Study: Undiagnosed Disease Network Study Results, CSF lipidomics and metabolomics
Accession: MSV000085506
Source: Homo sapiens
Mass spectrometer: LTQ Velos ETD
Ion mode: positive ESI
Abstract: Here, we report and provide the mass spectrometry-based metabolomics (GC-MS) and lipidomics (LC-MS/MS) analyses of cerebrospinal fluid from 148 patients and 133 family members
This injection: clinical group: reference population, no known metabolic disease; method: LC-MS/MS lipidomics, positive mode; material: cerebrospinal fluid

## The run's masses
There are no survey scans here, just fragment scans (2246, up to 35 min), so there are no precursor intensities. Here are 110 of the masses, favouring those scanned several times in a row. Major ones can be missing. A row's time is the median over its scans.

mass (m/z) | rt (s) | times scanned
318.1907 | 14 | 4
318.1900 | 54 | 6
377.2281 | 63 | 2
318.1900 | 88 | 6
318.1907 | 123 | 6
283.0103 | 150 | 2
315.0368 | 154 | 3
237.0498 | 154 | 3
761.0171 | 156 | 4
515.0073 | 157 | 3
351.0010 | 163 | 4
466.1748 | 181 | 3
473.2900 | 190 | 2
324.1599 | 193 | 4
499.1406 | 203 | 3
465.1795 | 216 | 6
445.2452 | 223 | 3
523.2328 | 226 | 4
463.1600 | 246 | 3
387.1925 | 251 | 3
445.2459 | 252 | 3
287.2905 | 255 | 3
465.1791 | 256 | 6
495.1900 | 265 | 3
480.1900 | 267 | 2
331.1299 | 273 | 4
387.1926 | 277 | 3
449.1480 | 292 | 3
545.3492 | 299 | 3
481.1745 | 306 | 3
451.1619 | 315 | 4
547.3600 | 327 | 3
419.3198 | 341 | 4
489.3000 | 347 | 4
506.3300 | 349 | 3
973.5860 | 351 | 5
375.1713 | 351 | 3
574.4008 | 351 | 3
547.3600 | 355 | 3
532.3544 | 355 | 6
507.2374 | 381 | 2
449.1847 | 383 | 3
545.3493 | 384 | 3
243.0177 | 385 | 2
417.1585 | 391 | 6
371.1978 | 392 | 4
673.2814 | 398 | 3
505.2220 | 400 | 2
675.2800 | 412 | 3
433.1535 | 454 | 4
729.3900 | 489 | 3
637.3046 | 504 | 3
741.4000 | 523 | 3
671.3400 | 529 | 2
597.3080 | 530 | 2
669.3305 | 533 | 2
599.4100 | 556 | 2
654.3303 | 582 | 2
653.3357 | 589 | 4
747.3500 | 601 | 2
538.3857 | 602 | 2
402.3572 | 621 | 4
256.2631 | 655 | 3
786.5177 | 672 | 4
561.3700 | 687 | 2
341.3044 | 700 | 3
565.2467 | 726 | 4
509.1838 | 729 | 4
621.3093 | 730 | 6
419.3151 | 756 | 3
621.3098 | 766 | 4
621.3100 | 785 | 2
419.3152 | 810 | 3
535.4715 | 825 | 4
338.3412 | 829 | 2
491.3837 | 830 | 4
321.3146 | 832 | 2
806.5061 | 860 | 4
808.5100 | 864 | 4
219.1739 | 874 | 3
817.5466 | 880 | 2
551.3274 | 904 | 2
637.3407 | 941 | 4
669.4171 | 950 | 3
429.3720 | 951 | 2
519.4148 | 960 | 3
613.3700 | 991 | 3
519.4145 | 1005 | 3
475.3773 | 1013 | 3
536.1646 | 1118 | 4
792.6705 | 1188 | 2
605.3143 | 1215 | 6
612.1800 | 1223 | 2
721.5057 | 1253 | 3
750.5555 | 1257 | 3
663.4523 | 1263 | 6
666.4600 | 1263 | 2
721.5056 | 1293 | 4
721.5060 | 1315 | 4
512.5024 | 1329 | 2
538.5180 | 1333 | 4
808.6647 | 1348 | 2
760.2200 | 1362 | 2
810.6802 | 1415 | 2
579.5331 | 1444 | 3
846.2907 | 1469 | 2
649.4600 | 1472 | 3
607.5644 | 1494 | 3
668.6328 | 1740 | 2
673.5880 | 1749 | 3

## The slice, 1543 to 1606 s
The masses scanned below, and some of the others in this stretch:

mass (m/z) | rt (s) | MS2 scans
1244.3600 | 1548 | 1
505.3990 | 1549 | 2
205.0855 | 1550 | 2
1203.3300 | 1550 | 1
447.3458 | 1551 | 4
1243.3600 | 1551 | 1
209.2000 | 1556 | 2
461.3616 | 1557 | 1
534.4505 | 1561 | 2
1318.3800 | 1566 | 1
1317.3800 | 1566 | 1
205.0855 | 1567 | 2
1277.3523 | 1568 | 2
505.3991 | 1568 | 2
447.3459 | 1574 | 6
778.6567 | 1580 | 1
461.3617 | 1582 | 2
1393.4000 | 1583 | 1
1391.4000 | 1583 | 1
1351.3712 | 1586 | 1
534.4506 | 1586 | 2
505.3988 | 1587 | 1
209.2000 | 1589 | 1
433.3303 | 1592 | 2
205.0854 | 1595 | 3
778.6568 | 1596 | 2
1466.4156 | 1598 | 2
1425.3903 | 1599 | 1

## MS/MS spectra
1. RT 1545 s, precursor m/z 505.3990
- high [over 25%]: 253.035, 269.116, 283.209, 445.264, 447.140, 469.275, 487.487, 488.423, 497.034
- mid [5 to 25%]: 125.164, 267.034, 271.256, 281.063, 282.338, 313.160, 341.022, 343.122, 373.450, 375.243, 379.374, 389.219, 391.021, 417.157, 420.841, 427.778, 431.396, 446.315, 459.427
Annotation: Ion formula probably C30H53N2O4+. A better scan would help confirm this.

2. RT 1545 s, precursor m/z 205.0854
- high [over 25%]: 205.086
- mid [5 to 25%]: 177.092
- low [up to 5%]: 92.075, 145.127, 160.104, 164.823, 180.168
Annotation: Ion formula probably C12H13O3+. A better scan would help confirm this.

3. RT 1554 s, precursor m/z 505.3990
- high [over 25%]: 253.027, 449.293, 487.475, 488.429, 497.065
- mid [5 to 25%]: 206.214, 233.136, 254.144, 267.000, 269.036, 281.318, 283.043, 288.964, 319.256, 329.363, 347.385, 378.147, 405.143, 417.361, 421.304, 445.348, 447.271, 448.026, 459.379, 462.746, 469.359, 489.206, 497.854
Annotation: Ion formula probably C30H53N2O4+. A better scan would help confirm this.

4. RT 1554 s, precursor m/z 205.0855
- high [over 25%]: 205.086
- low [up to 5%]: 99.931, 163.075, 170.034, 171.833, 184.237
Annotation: Ion formula probably C12H13O3+. A better scan would help confirm this.

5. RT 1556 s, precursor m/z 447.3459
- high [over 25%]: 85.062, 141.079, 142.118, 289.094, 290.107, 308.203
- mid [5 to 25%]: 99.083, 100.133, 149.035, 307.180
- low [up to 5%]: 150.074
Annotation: Ion formula probably C28H47O4+. A better scan would help confirm this. Some main peaks are unassigned, so the spectrum may be mixed.

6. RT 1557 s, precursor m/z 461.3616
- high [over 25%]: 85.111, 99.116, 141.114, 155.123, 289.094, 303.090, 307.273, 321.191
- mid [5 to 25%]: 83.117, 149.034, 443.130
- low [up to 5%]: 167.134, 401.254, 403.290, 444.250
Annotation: Ion formula probably C29H49O4+. A better scan would help confirm this. Some main peaks are unassigned, so the spectrum may be mixed.

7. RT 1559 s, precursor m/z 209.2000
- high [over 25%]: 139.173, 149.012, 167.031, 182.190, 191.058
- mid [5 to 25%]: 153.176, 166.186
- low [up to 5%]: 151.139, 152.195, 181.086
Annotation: Composition C13H25N2+; not identified further. A better scan would help confirm this. Some main peaks are unassigned, so the spectrum may be mixed.

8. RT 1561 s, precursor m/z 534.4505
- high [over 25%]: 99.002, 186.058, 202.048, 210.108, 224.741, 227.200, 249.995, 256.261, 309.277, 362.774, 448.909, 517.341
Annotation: Ion formula probably C33H60NO4+. A better scan would help confirm this.

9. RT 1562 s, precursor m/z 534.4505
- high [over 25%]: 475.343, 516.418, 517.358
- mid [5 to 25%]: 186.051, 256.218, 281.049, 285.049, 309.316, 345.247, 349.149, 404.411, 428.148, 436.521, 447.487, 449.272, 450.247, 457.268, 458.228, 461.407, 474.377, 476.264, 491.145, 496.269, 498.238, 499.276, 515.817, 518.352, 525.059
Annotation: Ion formula probably C33H60NO4+. A better scan would help confirm this.

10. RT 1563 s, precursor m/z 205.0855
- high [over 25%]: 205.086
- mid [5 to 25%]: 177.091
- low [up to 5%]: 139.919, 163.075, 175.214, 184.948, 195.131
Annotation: Ion formula probably C12H13O3+.

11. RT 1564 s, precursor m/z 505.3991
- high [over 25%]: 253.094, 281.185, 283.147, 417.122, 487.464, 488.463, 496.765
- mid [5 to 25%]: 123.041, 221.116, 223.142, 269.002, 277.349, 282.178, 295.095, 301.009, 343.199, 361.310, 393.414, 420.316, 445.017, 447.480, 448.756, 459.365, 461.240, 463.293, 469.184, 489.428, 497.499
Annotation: Ion formula probably C30H53N2O4+. A better scan would help confirm this.

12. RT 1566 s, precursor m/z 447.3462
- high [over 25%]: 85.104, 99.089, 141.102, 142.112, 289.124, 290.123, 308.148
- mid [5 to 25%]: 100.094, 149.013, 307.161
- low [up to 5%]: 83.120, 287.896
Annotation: Ion formula probably C28H47O4+. A better scan would help confirm this. Some main peaks are unassigned, so the spectrum may be mixed.

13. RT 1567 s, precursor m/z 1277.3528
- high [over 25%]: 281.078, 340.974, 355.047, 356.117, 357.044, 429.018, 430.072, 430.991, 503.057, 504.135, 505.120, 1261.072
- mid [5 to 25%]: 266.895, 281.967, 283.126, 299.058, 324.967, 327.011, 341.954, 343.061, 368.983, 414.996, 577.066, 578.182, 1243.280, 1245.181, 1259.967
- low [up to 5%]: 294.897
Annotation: Reads as siloxane background ion. A better scan would help confirm this. (p = 0.93)

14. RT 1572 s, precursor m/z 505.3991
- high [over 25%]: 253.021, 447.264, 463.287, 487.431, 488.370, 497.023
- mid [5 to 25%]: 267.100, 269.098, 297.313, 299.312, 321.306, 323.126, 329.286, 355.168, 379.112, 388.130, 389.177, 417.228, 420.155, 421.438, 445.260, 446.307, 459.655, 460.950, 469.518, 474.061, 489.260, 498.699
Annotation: Ion formula probably C30H53N2O4+. A better scan would help confirm this.

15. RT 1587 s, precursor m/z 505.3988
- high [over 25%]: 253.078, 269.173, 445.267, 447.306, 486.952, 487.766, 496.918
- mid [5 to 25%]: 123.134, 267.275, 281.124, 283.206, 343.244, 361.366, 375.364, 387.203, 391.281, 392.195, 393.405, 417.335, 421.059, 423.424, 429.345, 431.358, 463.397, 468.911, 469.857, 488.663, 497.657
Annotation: Ion formula probably C30H53N2O4+. A better scan would help confirm this.

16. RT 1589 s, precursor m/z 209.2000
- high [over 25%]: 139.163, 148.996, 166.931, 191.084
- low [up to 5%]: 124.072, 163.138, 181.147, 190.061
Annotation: Composition C13H25N2+; not identified further. A better scan would help confirm this. Some main peaks are unassigned, so the spectrum may be mixed.

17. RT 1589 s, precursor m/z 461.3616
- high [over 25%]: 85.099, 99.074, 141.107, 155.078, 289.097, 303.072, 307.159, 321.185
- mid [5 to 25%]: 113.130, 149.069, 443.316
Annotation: Ion formula probably C29H49O4+. A better scan would help confirm this. Some main peaks are unassigned, so the spectrum may be mixed.

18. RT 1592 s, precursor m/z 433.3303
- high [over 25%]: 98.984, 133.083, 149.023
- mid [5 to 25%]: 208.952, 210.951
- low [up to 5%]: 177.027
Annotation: Ion formula probably C27H45O4+. (p = 0.58).
Annotated peaks: 149.023 C8H5O3+
Possible structures for C27H44O4 [M+H]+ (probability): 2-O-decyl 1-O-nonyl benzene-1,2-dicarboxylate, CCCCCCCCCCOC(=O)c1ccccc1C(=O)OCCCCCCCCC, p=16% | other, p=84%

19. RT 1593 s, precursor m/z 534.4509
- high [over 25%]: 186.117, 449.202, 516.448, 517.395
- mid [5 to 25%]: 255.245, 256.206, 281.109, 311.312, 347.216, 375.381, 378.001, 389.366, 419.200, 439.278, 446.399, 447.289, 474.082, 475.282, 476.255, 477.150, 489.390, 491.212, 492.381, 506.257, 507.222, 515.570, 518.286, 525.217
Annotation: Ion formula probably C33H60NO4+. A better scan would help confirm this.

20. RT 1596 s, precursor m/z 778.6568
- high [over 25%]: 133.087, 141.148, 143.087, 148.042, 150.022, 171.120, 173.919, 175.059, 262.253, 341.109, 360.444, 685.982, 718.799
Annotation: Likely the lipid HexCer 41:2;O2 (C47H89NO8, [M+H-H2O]+).

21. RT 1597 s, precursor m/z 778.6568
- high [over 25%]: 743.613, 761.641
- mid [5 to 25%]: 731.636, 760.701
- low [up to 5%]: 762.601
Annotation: Ion formula probably C47H88NO7+. A better scan would help confirm this.

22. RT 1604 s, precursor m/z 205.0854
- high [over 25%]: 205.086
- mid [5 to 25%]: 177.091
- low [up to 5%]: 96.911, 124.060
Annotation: Ion formula probably C12H13O3+.

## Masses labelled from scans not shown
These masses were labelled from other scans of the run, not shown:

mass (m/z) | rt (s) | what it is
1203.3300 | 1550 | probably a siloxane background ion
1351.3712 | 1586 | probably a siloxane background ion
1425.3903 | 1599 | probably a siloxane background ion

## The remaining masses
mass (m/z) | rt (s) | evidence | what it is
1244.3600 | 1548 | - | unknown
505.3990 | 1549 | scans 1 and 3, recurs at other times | tentatively C30H53N2O4+ (perhaps background, or a peak's tail)
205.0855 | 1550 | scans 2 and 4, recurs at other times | tentatively C12H13O3+ (perhaps background, or a peak's tail)
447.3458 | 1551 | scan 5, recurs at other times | tentatively C28H47O4+ (the spectrum may be mixed) (perhaps background, or a peak's tail)
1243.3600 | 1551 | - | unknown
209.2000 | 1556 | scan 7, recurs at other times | probably C13H25N2+ (the spectrum may be mixed) (perhaps background, or a peak's tail)
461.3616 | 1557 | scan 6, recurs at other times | tentatively C29H49O4+ (the spectrum may be mixed) (perhaps background, or a peak's tail)
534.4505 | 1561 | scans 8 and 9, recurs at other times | tentatively C33H60NO4+ (perhaps background, or a peak's tail)
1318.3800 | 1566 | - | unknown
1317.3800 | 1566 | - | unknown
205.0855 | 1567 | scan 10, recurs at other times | tentatively C12H13O3+ (perhaps background, or a peak's tail)
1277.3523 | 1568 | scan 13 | probably a siloxane background ion
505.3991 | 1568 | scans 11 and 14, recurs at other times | tentatively C30H53N2O4+ (perhaps background, or a peak's tail)
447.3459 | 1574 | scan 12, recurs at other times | tentatively C28H47O4+ (the spectrum may be mixed) (perhaps background, or a peak's tail)
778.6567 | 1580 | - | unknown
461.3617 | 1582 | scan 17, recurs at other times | tentatively C29H49O4+ (the spectrum may be mixed) (perhaps background, or a peak's tail)
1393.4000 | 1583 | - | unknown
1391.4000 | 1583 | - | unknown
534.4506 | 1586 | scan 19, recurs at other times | tentatively C33H60NO4+ (perhaps background, or a peak's tail)
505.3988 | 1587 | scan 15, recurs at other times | tentatively C30H53N2O4+ (perhaps background, or a peak's tail)
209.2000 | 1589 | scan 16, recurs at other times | probably C13H25N2+ (the spectrum may be mixed) (perhaps background, or a peak's tail)
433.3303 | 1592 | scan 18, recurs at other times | tentatively C27H45O4+ (perhaps background, or a peak's tail)
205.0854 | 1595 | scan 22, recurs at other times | tentatively C12H13O3+ (perhaps background, or a peak's tail)
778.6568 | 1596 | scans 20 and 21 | likely HexCer 41:2;O2, C47H89NO8 [M+H-H2O]+
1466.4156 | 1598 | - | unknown